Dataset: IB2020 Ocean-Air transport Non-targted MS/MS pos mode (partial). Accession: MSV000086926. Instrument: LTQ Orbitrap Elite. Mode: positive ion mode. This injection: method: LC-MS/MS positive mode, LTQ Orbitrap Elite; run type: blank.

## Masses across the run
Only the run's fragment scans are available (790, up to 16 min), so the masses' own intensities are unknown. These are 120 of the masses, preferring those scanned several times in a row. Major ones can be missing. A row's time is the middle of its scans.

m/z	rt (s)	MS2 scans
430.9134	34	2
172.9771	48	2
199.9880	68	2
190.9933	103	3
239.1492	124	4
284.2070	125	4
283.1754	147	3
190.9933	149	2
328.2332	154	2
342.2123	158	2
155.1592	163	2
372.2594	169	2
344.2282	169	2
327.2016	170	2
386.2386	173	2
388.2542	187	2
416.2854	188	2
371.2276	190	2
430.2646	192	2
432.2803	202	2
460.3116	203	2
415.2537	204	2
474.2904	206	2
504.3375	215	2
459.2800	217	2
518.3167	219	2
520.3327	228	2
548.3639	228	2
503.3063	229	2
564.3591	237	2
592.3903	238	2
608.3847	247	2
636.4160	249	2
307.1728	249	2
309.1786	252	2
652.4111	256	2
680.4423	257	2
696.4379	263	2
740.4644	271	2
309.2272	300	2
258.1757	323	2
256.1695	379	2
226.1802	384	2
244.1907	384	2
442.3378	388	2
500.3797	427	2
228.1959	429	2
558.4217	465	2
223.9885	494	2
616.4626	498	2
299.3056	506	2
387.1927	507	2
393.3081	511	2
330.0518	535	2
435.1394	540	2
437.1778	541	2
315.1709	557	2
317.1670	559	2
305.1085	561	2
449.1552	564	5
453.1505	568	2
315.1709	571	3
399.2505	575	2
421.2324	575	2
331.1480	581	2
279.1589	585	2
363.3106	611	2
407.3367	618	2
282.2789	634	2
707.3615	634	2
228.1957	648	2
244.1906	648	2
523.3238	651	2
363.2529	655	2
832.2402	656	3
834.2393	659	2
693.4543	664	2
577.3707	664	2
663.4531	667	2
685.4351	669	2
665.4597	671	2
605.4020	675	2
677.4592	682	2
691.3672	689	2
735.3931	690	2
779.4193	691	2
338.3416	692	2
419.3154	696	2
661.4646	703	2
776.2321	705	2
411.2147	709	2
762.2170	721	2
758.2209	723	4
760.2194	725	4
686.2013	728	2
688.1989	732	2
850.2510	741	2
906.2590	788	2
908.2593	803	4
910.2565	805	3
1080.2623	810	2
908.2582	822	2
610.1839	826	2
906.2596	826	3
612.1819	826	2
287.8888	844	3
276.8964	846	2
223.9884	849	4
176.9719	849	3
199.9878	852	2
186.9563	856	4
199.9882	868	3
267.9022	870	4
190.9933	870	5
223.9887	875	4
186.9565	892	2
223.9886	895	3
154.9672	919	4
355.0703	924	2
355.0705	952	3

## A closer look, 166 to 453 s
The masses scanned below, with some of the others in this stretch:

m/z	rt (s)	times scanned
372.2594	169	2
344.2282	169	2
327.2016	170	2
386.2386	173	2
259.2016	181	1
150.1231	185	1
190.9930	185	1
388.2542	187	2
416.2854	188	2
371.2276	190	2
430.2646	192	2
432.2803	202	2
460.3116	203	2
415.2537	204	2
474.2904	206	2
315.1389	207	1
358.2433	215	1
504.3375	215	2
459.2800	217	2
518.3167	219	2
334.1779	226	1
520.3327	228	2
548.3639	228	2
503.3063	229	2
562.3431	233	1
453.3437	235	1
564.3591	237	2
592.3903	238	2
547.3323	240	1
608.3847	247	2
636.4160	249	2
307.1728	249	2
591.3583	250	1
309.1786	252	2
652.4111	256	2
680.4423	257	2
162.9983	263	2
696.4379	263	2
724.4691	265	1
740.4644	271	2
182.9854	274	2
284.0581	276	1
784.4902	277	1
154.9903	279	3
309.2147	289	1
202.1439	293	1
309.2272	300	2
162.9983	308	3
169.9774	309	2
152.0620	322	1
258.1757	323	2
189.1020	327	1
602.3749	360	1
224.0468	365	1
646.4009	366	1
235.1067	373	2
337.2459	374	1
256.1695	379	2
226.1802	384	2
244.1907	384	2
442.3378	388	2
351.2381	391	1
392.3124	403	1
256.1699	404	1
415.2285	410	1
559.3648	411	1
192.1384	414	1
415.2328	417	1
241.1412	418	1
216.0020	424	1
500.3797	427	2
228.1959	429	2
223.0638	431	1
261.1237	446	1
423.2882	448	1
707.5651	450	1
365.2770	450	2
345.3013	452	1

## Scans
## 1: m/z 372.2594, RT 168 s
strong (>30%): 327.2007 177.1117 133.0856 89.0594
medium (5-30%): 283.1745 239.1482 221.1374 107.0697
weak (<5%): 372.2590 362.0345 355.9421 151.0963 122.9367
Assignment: Likely formula C16H34O8 ([M+NH4]+, ion C16H38NO8+). Class: Organooxygen compounds.
Structure candidates for C16H34O8 [M+NH4]+, most likely first:
- 20% CCOCCOCCOCCOCCOCCOCCOCCO
- 80% something else
Fragment ions:
- 372.2590 = precursor
- 327.2007 = C14H31O8+
- 283.1745 = C12H27O7+
- 239.1482 = C10H23O6+
- 177.1117 = C8H17O4+
- 133.0856 = C6H13O3+
- 107.0697 = C4H11O3+
- 89.0594 = C4H9O2+

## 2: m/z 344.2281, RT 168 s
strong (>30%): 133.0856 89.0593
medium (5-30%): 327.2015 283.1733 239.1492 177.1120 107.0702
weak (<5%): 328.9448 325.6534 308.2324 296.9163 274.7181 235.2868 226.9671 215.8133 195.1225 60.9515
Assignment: C14H30O8, seen as [M+NH4]+; assigned to heptaethylene glycol, OCCOCCOCCOCCOCCOCCOCCO. Class: Organooxygen compounds.
Structure candidates for C14H30O8 [M+NH4]+, most likely first:
- 95% heptaethylene glycol, OCCOCCOCCOCCOCCOCCOCCO
- 5% something else
Fragment ions:
- 327.2015 = C14H31O8+
- 239.1492 = C10H23O6+ from *OCCOCCOCCOCCOCCO
- 177.1120 = C8H17O4+ from *CCOCCOCCOCCO
- 133.0856 = C6H13O3+ from *CCOCCOCCO
- 107.0702 = C4H11O3+ from *OCCOCCO
- 89.0593 = C4H9O2+ from *CCOCCO

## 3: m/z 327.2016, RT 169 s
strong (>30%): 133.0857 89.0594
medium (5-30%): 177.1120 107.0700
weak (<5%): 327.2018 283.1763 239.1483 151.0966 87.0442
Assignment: Appears at about the same time as scan 2, and together they fit one molecule, C14H30O8, as [M+NH4]+ there and [M+H]+ here. So this ion is probably C14H31O8+.
Fragment ions:
- 327.2018 = precursor
- 177.1120 = C8H17O4+
- 133.0857 = C6H13O3+
- 107.0700 = C4H11O3+
- 89.0594 = C4H9O2+

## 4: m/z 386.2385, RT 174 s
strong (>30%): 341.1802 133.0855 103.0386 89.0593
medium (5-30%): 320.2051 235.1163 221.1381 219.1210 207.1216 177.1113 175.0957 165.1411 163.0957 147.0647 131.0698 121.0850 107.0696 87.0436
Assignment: Likely formula C16H32O9 ([M+NH4]+, ion C16H36NO9+).
Structure candidates for C16H32O9 [M+NH4]+, most likely first:
- 14% CCOC(=O)COCCOCCOCCOCCOCCOCCO
- 86% something else
Fragment ions:
- 341.1802 = C14H29O9+
- 320.2051 = C15H30NO6+
- 221.1381 = C10H21O5+
- 207.1216 = C9H19O5+
- 177.1113 = C8H17O4+
- 175.0957 = C8H15O4+
- 163.0957 = C7H15O4+
- 147.0647 = C6H11O4+
- 133.0855 = C6H13O3+
- 131.0698 = C6H11O3+
- 121.0850 = C5H13O3+
- 107.0696 = C4H11O3+
- 103.0386 = C4H7O3+
- 89.0593 = C4H9O2+
- 87.0436 = C4H7O2+

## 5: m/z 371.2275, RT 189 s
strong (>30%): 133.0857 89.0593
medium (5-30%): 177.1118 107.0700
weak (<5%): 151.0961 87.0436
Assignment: Composition C16H35O9+; not identified further. Class: Organooxygen compounds.
Fragment ions:
- 177.1118 = C8H17O4+
- 133.0857 = C6H13O3+
- 107.0700 = C4H11O3+
- 89.0593 = C4H9O2+

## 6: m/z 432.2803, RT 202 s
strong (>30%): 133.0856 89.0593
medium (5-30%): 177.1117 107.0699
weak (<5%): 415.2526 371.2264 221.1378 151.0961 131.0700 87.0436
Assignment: [M+NH4]+ of C18H38O10, probably Nonaethylene glycol, OCCOCCOCCOCCOCCOCCOCCOCCOCCO. Class: Organooxygen compounds.
Structure candidates for C18H38O10 [M+NH4]+, most likely first:
- 88% Nonaethylene glycol, OCCOCCOCCOCCOCCOCCOCCOCCOCCO
- 12% something else
Fragment ions:
- 415.2526 = C18H39O10+
- 177.1117 = C8H17O4+ from *CCOCCOCCOCCO
- 133.0856 = C6H13O3+ from *CCOCCOCCO
- 107.0699 = C4H11O3+ from *OCCOCCO
- 89.0593 = C4H9O2+ from *CCOCCO
- 87.0436 = C4H7O2+

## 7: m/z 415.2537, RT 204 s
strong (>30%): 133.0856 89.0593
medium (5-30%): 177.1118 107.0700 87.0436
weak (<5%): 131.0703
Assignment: Appears at about the same time as scan 6, and the two masses fit one molecule, C18H38O10, as [M+NH4]+ there and [M+H]+ here. C18H38O10, [M+H]+: Nonaethylene glycol or an isomer (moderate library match). C(CO)OCCOCCOCCOCCOCCOCCOCCOCCO. Compound class: Organic oxygen compounds / Organooxygen compounds.
Fragment ions:
- 177.1118 = C8H17O4+
- 133.0856 = C6H13O3+
- 131.0703 = C6H11O3+
- 107.0700 = C4H11O3+
- 89.0593 = C4H9O2+
- 87.0436 = C4H7O2+

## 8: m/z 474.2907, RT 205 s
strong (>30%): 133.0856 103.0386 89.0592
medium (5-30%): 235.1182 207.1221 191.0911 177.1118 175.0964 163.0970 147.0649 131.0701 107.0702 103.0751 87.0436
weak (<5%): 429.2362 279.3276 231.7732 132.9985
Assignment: Likely formula C20H40O11 ([M+NH4]+, ion C20H44NO11+).
Structure candidates for C20H40O11 [M+NH4]+, most likely first:
- 19% CCOC(=O)COCCOCCOCCOCCOCCOCCOCCOCCO (in silico)
- 81% something else
Fragment ions:
- 207.1221 = C9H19O5+
- 191.0911 = C8H15O5+
- 177.1118 = C8H17O4+
- 175.0964 = C8H15O4+
- 163.0970 = C7H15O4+
- 147.0649 = C6H11O4+
- 133.0856 = C6H13O3+
- 131.0701 = C6H11O3+
- 107.0702 = C4H11O3+
- 103.0751 = C5H11O2+
- 103.0386 = C4H7O3+
- 89.0592 = C4H9O2+
- 87.0436 = C4H7O2+

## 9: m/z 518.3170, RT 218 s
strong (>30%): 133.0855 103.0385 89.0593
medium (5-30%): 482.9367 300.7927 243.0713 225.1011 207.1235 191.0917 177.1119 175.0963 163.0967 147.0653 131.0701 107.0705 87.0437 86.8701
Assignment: Likely formula C22H44O12 ([M+NH4]+, ion C22H48NO12+). Class: Carboxylic acids and derivatives.
Structure candidates for C22H44O12 [M+NH4]+, most likely first:
- 20% CCOC(=O)COCCOCCOCCOCCOCCOCCOCCOCCOCCO (in silico)
- 3% COC(=O)CCOCCOCCOCCOCCOCCOCCOCCOCCOCCO
- 77% something else
Fragment ions:
- 243.0713 = C7H15O9+
- 191.0917 = C8H15O5+
- 177.1119 = C8H17O4+
- 175.0963 = C8H15O4+
- 163.0967 = C7H15O4+
- 147.0653 = C6H11O4+
- 133.0855 = C6H13O3+
- 131.0701 = C6H11O3+
- 107.0705 = C4H11O3+
- 103.0385 = C4H7O3+
- 89.0593 = C4H9O2+
- 87.0437 = C4H7O2+

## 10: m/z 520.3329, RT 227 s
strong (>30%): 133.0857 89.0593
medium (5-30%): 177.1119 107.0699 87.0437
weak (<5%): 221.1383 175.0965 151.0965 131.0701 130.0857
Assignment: [M+NH4]+, C22H46O12, OCCOCCOCCOCCOCCOCCOCCOCCOCCOCCOCCO, undecaethylene glycol [level 2]. (Organic oxygen compounds / Organooxygen compounds).
Fragment ions:
- 221.1383 = C10H21O5+ from *CCOCCOCCOCCOCCO
- 177.1119 = C8H17O4+ from *CCOCCOCCOCCO
- 175.0965 = C8H15O4+
- 133.0857 = C6H13O3+ from *CCOCCOCCO
- 131.0701 = C6H11O3+
- 89.0593 = C4H9O2+ from *CCOCCO
- 87.0437 = C4H7O2+

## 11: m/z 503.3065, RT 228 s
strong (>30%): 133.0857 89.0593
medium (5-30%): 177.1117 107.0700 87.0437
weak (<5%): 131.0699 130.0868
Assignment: Comes out with scan 10, and together they fit one molecule, C22H46O12, as [M+NH4]+ there and [M+H]+ here. Neutral formula C22H46O12 ([M+H]+); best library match undecaethylene glycol, SMILES OCCOCCOCCOCCOCCOCCOCCOCCOCCOCCOCCO. Compound class: Organic oxygen compounds / Organooxygen compounds.
Fragment ions:
- 177.1117 = C8H17O4+ from *CCOCCOCCOCCO
- 133.0857 = C6H13O3+ from *CCOCCOCCO
- 131.0699 = C6H11O3+
- 107.0700 = C4H11O3+ from *OCCOCCO
- 89.0593 = C4H9O2+ from *CCOCCO
- 87.0437 = C4H7O2+

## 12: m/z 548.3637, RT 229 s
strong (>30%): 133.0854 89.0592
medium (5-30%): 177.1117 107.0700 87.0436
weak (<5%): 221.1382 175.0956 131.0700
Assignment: Likely formula C24H50O12 ([M+NH4]+, ion C24H54NO12+). Class: Organooxygen compounds.
Structure candidates for C24H50O12 [M+NH4]+, most likely first:
- 13% CCOCCOCCOCCOCCOCCOCCOCCOCCOCCOCCOCCO (in silico)
- 87% something else
Fragment ions:
- 177.1117 = C8H17O4+
- 133.0854 = C6H13O3+
- 131.0700 = C6H11O3+
- 107.0700 = C4H11O3+
- 89.0592 = C4H9O2+
- 87.0436 = C4H7O2+

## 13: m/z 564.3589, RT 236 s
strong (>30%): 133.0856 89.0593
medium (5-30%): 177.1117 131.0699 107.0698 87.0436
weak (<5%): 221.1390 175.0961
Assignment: [M+NH4]+ of C24H50O13. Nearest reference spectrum dodecaethylene glycol, OCCOCCOCCOCCOCCOCCOCCOCCOCCOCCOCCOCCO; the fit is partial, so an isomer is as likely. (Organic oxygen compounds > Organooxygen compounds).
Fragment ions:
- 177.1117 = C8H17O4+
- 175.0961 = C8H15O4+
- 133.0856 = C6H13O3+
- 131.0699 = C6H11O3+
- 89.0593 = C4H9O2+
- 87.0436 = C4H7O2+

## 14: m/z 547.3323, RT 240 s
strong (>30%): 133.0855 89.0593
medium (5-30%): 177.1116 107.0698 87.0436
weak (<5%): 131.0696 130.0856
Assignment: Elutes with scan 13, and the two masses fit one molecule, C24H50O13, as [M+NH4]+ there and [M+H]+ here. [M+H]+ of C24H50O13, probably dodecaethylene glycol, OCCOCCOCCOCCOCCOCCOCCOCCOCCOCCOCCOCCO. Class: Organooxygen compounds.
Structure candidates for C24H50O13 [M+H]+, most likely first:
- 84% dodecaethylene glycol, OCCOCCOCCOCCOCCOCCOCCOCCOCCOCCOCCOCCO
- 16% something else
Fragment ions:
- 177.1116 = C8H17O4+ from *CCOCCOCCOCCO
- 133.0855 = C6H13O3+ from *CCOCCOCCO
- 131.0696 = C6H11O3+
- 107.0698 = C4H11O3+ from *OCCOCCO
- 89.0593 = C4H9O2+ from *CCOCCO
- 87.0436 = C4H7O2+

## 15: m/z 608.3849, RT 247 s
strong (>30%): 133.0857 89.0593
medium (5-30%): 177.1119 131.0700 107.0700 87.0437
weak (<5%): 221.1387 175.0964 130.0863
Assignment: [M+NH4]+ of C26H54O14. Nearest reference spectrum HO-PEG13-OH, OCCOCCOCCOCCOCCOCCOCCOCCOCCOCCOCCOCCOCCO; the fit is partial, so an isomer is as likely.
Fragment ions:
- 221.1387 = C10H21O5+
- 177.1119 = C8H17O4+
- 133.0857 = C6H13O3+
- 89.0593 = C4H9O2+
- 87.0437 = C4H7O2+

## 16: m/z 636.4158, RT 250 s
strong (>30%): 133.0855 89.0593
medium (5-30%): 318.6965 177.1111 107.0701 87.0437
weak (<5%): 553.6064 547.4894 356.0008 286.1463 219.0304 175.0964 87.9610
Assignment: Likely formula C28H58O14 ([M+NH4]+, ion C28H62NO14+). Class: Organooxygen compounds.
Structure candidates for C28H58O14 [M+NH4]+, most likely first:
- 19% CCOCCOCCOCCOCCOCCOCCOCCOCCOCCOCCOCCOCCOCCO
- 13% OCCOCCOCCOCCOCCOCCOCCCCOCCOCCOCCOCCOCCOCCO (in silico)
- 68% something else
Fragment ions:
- 177.1111 = C8H17O4+
- 175.0964 = C8H15O4+
- 133.0855 = C6H13O3+
- 107.0701 = C4H11O3+
- 89.0593 = C4H9O2+
- 87.0437 = C4H7O2+

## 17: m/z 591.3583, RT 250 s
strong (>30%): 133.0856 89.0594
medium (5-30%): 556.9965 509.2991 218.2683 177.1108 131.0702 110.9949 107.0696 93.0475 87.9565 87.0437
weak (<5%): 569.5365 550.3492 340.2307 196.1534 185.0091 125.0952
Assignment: Elutes with scan 15, and the two masses fit one molecule, C26H54O14, as [M+NH4]+ there and [M+H]+ here. Tentatively HO-PEG13-OH, OCCOCCOCCOCCOCCOCCOCCOCCOCCOCCOCCOCCOCCO (C26H54O14, [M+H]+). Another ion of the same compound would help confirm this.
Fragment ions:
- 177.1108 = C8H17O4+
- 133.0856 = C6H13O3+
- 131.0702 = C6H11O3+
- 125.0952 = C8H13O+
- 107.0696 = C4H11O3+
- 89.0594 = C4H9O2+
- 87.0437 = C4H7O2+

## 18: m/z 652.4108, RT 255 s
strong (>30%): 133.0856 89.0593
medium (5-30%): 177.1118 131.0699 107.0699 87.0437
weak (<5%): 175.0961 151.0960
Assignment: C28H58O15, [M+NH4]+: HO-PEG14-OH or an isomer (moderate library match). C(COCCOCCOCCOCCOCCOCCOCCOCCOCCOCCO)OCCOCCOCCO.
Fragment ions:
- 177.1118 = C8H17O4+
- 175.0961 = C8H15O4+
- 133.0856 = C6H13O3+
- 131.0699 = C6H11O3+
- 89.0593 = C4H9O2+
- 87.0437 = C4H7O2+

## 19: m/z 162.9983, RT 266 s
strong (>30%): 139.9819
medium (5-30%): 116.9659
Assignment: Likely inorganic or metal-containing ion.

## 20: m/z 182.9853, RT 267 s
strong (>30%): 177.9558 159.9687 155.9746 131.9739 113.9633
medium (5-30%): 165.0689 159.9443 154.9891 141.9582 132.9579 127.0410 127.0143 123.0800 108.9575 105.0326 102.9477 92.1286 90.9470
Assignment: Likely inorganic or metal-containing ion.

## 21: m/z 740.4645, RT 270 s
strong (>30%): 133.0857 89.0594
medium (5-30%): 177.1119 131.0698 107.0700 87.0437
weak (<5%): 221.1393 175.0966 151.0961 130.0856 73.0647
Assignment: [M+NH4]+ of C32H66O17, probably HO-PEG16-OH, OCCOCCOCCOCCOCCOCCOCCOCCOCCOCCOCCOCCOCCOCCOCCOCCO. Class: Organooxygen compounds.
Structure candidates for C32H66O17 [M+NH4]+, most likely first:
- 83% HO-PEG16-OH, OCCOCCOCCOCCOCCOCCOCCOCCOCCOCCOCCOCCOCCOCCOCCOCCO
- 17% something else
Fragment ions:
- 177.1119 = C8H17O4+ from *CCOCCOCCOCCO
- 133.0857 = C6H13O3+ from *CCOCCOCCO
- 131.0698 = C6H11O3+
- 107.0700 = C4H11O3+ from *OCCOCCO
- 89.0594 = C4H9O2+ from *CCOCCO
- 87.0437 = C4H7O2+

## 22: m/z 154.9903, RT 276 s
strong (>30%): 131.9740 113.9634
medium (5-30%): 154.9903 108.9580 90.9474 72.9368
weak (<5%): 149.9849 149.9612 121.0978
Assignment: Likely inorganic or metal-containing ion.

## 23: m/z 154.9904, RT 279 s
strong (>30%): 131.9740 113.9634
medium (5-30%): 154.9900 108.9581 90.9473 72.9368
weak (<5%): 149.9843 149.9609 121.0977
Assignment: Likely inorganic or metal-containing ion.

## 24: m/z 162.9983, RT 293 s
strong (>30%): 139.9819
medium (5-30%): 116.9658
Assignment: Likely inorganic or metal-containing ion.

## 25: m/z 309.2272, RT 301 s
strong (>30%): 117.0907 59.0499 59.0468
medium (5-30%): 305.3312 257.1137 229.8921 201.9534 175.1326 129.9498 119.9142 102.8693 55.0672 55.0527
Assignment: Likely formula C15H32O6 ([M+H]+, ion C15H33O6+). A better scan would help confirm this.
Fragment ions:
- 175.1326 = C9H19O3+
- 117.0907 = C6H13O2+
- 59.0499 = C3H7O+

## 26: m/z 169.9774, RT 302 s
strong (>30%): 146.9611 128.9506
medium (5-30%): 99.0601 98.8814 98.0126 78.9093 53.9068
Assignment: Likely inorganic or metal-containing ion. A better scan would help confirm this.

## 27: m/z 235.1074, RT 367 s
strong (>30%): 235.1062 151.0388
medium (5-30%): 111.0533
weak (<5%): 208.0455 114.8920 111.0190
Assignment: Likely formula C12H14N2O3 ([M+H]+, ion C12H15N2O3+).
Fragment ions:
- 235.1062 = precursor
- 151.0388 = C8H7O3+

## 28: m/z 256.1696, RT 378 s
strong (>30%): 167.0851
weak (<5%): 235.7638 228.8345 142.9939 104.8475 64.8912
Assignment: Composition C17H22NO+; not identified further. Class: Benzene and substituted derivatives.
Fragment ions:
- 167.0851 = C13H11+

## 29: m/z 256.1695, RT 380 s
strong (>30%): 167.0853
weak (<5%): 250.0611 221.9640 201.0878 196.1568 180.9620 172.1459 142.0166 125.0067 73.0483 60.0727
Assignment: Composition C17H22NO+; not identified further. Class: Benzene and substituted derivatives.
Fragment ions:
- 167.0853 = C13H11+

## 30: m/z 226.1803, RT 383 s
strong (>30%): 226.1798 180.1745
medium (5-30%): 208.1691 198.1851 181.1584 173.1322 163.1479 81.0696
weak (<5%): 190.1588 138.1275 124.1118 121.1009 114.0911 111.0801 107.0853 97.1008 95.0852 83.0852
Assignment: Composition C13H24NO2+; not identified further.
Fragment ions:
- 226.1798 = precursor
- 208.1691 = C13H22NO+
- 198.1851 = C12H24NO+
- 190.1588 = C13H20N+
- 181.1584 = C12H21O+
- 180.1745 = C12H22N+
- 173.1322 = C13H17+
- 163.1479 = C12H19+
- 138.1275 = C9H16N+
- 124.1118 = C8H14N+
- 121.1009 = C9H13+
- 114.0911 = C6H12NO+
- 111.0801 = C7H11O+
- 107.0853 = C8H11+
- 97.1008 = C7H13+
- 95.0852 = C7H11+
- 83.0852 = C6H11+
- 81.0696 = C6H9+

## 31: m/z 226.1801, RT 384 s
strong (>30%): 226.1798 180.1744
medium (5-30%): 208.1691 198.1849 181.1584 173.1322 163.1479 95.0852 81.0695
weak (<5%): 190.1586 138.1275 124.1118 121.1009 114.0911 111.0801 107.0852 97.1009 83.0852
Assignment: Composition C13H24NO2+; not identified further.
Fragment ions:
- 226.1798 = precursor
- 208.1691 = C13H22NO+
- 198.1849 = C12H24NO+
- 190.1586 = C13H20N+
- 181.1584 = C12H21O+
- 180.1744 = C12H22N+
- 173.1322 = C13H17+
- 163.1479 = C12H19+
- 138.1275 = C9H16N+
- 124.1118 = C8H14N+
- 121.1009 = C9H13+
- 114.0911 = C6H12NO+
- 111.0801 = C7H11O+
- 107.0852 = C8H11+
- 97.1009 = C7H13+
- 95.0852 = C7H11+
- 83.0852 = C6H11+
- 81.0695 = C6H9+

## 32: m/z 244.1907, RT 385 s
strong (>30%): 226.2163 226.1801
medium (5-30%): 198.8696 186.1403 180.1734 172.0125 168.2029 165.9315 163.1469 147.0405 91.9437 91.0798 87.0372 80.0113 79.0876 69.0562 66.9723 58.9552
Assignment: Likely formula C13H25NO3 ([M+H]+, ion C13H26NO3+).
Structure candidates for C13H25NO3 [M+H]+, most likely first:
- 31% N-Undecanoylglycine, CCCCCCCCCCC(=O)NCC(=O)O
- 69% something else
Fragment ions:
- 226.1801 = C13H24NO2+
- 180.1734 = C12H22N+
- 163.1469 = C12H19+

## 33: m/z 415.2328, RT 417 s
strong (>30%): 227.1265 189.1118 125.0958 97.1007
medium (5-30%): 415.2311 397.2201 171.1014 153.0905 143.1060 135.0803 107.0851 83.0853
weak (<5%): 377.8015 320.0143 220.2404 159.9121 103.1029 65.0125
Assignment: Composition C21H35O8+; not identified further.
Fragment ions:
- 415.2311 = precursor
- 397.2201 = C21H33O7+
- 227.1265 = C12H19O4+
- 189.1118 = C9H17O4+
- 171.1014 = C9H15O3+
- 153.0905 = C9H13O2+
- 143.1060 = C8H15O2+
- 135.0803 = C9H11O+
- 125.0958 = C8H13O+
- 107.0851 = C8H11+
- 97.1007 = C7H13+
- 83.0853 = C6H11+

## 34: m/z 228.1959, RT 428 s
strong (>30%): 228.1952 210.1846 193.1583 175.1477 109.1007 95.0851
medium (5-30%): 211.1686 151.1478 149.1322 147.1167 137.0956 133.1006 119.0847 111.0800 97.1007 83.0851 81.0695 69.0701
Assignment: Composition C13H26NO2+; not identified further. Class: Fatty Acyls.
Fragment ions:
- 228.1952 = precursor
- 211.1686 = C13H23O2+
- 210.1846 = C13H24NO+
- 193.1583 = C13H21O+
- 175.1477 = C13H19+
- 151.1478 = C11H19+
- 149.1322 = C11H17+
- 147.1167 = C11H15+
- 133.1006 = C10H13+
- 119.0847 = C9H11+
- 111.0800 = C7H11O+
- 109.1007 = C8H13+
- 97.1007 = C7H13+
- 95.0851 = C7H11+
- 83.0851 = C6H11+
- 81.0695 = C6H9+
- 69.0701 = C5H9+

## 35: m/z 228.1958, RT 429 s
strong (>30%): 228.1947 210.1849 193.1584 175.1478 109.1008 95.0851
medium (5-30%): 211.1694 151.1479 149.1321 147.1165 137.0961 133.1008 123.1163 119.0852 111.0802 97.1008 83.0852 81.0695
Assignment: Composition C13H26NO2+; not identified further. Class: Fatty Acyls.
Fragment ions:
- 228.1947 = precursor
- 211.1694 = C13H23O2+
- 210.1849 = C13H24NO+
- 193.1584 = C13H21O+
- 175.1478 = C13H19+
- 151.1479 = C11H19+
- 149.1321 = C11H17+
- 147.1165 = C11H15+
- 133.1008 = C10H13+
- 123.1163 = C9H15+
- 119.0852 = C9H11+
- 111.0802 = C7H11O+
- 109.1008 = C8H13+
- 97.1008 = C7H13+
- 95.0851 = C7H11+
- 83.0852 = C6H11+
- 81.0695 = C6H9+

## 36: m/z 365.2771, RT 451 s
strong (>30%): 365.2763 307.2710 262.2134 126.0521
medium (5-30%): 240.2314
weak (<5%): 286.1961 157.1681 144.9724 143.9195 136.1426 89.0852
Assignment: Lauramidopropyl betaine, CCCCCCCCCCCC(=O)NCCC[N+](C)(C)CC(=O)[O-] or a close isomer (C19H38N2O3, [M+Na]+). Class: Carboxylic acids and derivatives.
Fragment ions:
- 365.2763 = precursor
- 307.2710 = C17H36N2NaO+
- 262.2134 = C15H29NNaO+
- 240.2314 = C15H30NO+
- 126.0521 = C4H9NNaO2+

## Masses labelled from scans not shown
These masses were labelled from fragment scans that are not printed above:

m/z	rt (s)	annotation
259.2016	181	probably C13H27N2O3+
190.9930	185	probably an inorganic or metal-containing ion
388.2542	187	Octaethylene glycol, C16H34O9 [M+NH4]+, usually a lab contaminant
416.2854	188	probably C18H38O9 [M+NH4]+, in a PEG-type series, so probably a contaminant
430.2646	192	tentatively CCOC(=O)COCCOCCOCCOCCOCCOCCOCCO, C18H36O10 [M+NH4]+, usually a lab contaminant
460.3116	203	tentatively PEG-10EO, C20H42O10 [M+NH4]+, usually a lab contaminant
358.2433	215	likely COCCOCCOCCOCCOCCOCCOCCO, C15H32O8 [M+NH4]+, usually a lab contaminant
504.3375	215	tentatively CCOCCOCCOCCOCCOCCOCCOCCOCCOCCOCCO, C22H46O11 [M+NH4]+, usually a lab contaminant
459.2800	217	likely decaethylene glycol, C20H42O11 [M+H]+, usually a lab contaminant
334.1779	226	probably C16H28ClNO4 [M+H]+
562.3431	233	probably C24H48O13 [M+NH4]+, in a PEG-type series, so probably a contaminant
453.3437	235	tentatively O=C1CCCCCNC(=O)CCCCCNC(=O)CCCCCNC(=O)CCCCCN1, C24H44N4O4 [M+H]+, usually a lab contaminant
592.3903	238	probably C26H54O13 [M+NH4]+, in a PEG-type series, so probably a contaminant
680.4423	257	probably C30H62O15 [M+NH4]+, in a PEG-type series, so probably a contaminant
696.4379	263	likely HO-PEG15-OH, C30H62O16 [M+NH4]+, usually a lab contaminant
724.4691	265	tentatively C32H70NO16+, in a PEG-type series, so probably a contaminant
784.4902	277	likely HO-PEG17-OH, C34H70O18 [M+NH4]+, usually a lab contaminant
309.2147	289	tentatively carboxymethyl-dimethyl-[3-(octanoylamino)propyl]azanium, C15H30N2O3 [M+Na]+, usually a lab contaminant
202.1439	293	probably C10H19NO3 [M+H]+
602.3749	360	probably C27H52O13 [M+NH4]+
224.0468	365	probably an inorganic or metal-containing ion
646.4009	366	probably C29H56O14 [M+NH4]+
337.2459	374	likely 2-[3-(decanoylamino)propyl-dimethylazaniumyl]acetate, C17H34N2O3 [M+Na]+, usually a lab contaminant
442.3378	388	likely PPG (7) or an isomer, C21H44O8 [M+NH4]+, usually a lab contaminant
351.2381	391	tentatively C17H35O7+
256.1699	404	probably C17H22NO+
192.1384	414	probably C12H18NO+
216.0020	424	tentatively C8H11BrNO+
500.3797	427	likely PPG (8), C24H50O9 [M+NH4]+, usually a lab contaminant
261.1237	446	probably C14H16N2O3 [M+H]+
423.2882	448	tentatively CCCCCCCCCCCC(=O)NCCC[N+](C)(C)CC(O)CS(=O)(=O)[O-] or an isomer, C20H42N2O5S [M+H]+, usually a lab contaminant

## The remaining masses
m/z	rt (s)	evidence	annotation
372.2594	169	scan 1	probably C16H34O8 [M+NH4]+, in a PEG-type series, so probably a contaminant
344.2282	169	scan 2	heptaethylene glycol, C14H30O8 [M+NH4]+, usually a lab contaminant
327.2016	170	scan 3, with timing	probably [M+H]+ of the molecule that gives 344.2282 (heptaethylene glycol), usually a lab contaminant
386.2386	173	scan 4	probably C16H32O9 [M+NH4]+, in a PEG-type series, so probably a contaminant
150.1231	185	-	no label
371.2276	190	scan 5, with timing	probably [M+H]+ of the molecule that gives 388.2542 (Octaethylene glycol), usually a lab contaminant
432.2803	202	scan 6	likely Nonaethylene glycol, C18H38O10 [M+NH4]+, usually a lab contaminant
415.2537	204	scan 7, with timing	probably [M+H]+ of the molecule that gives 432.2803 (likely Nonaethylene glycol), usually a lab contaminant
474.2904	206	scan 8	probably C20H40O11 [M+NH4]+, in a PEG-type series, so probably a contaminant
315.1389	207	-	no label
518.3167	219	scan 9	probably C22H44O12 [M+NH4]+, in a PEG-type series, so probably a contaminant
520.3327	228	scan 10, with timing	probably [M+NH4]+ of the molecule that gives 503.3063 (putatively undecaethylene glycol), usually a lab contaminant
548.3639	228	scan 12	probably C24H50O12 [M+NH4]+, in a PEG-type series, so probably a contaminant
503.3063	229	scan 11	putatively undecaethylene glycol, C22H46O12 [M+H]+, usually a lab contaminant
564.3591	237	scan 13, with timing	probably [M+NH4]+ of the molecule that gives 547.3323 (likely dodecaethylene glycol), usually a lab contaminant
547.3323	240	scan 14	likely dodecaethylene glycol, C24H50O13 [M+H]+, usually a lab contaminant
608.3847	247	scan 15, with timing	probably [M+NH4]+ of the molecule that gives 591.3583 (tentatively HO-PEG13-OH), usually a lab contaminant
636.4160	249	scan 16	probably C28H58O14 [M+NH4]+, in a PEG-type series, so probably a contaminant
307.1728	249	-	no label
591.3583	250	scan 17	tentatively HO-PEG13-OH, C26H54O14 [M+H]+, usually a lab contaminant
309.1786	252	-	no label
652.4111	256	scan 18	tentatively HO-PEG14-OH or an isomer, C28H58O15 [M+NH4]+, usually a lab contaminant
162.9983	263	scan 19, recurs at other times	probably an inorganic or metal-containing ion (perhaps background, or a peak's tail)
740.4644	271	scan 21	likely HO-PEG16-OH, C32H66O17 [M+NH4]+, usually a lab contaminant
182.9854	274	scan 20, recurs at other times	probably an inorganic or metal-containing ion (perhaps background, or a peak's tail)
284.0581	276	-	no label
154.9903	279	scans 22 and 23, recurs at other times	probably an inorganic or metal-containing ion (perhaps background, or a peak's tail)
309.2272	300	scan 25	probably C15H32O6 [M+H]+
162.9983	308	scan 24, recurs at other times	probably an inorganic or metal-containing ion (perhaps background, or a peak's tail)
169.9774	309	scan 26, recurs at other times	probably an inorganic or metal-containing ion (perhaps background, or a peak's tail)
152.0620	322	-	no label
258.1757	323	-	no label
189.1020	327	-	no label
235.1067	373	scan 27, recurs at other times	probably C12H14N2O3 [M+H]+ (perhaps background, or a peak's tail)
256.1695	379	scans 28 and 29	C17H22NO+
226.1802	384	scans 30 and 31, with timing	probably [M+H-H2O]+ of the molecule that gives 244.1907 (C13H25NO3)
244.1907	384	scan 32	probably C13H25NO3 [M+H]+
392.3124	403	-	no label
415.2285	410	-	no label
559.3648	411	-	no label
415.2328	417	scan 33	C21H35O8+
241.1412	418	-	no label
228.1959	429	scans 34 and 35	C13H26NO2+
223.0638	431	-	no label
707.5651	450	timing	probably [2M+Na]+ of the molecule that gives 365.2770 (Lauramidopropyl betaine or an isomer), usually a lab contaminant
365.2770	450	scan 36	Lauramidopropyl betaine or an isomer, C19H38N2O3 [M+Na]+, usually a lab contaminant
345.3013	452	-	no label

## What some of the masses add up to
- At 169 s, 2 masses probably come from one molecule, heptaethylene glycol (C14H30O8), usually a lab contaminant: 344.2282 [M+NH4]+ and 327.2016 [M+H]+.
- At 187 s, 2 masses probably come from one molecule, Octaethylene glycol (C16H34O9), usually a lab contaminant: 388.2542 [M+NH4]+ and 371.2276 [M+H]+.
- At 202 s, 2 masses probably come from one molecule, likely Nonaethylene glycol (C18H38O10), usually a lab contaminant: 432.2803 [M+NH4]+ and 415.2537 [M+H]+.
- At 229 s, 2 masses probably come from one molecule, putatively undecaethylene glycol (C22H46O12), usually a lab contaminant: 503.3063 [M+H]+ and 520.3327 [M+NH4]+.
- At 240 s, 2 masses probably come from one molecule, likely dodecaethylene glycol (C24H50O13), usually a lab contaminant: 547.3323 [M+H]+ and 564.3591 [M+NH4]+.
- At 250 s, 2 masses probably come from one molecule, tentatively HO-PEG13-OH (C26H54O14), usually a lab contaminant: 591.3583 [M+H]+ and 608.3847 [M+NH4]+.
- At 384 s, 2 masses probably come from one molecule, C13H25NO3: 244.1907 [M+H]+ and 226.1802 [M+H-H2O]+.
- At 450 s, 2 masses probably come from one molecule, Lauramidopropyl betaine or an isomer (C19H38N2O3), usually a lab contaminant: 365.2770 [M+Na]+ and 707.5651 [2M+Na]+.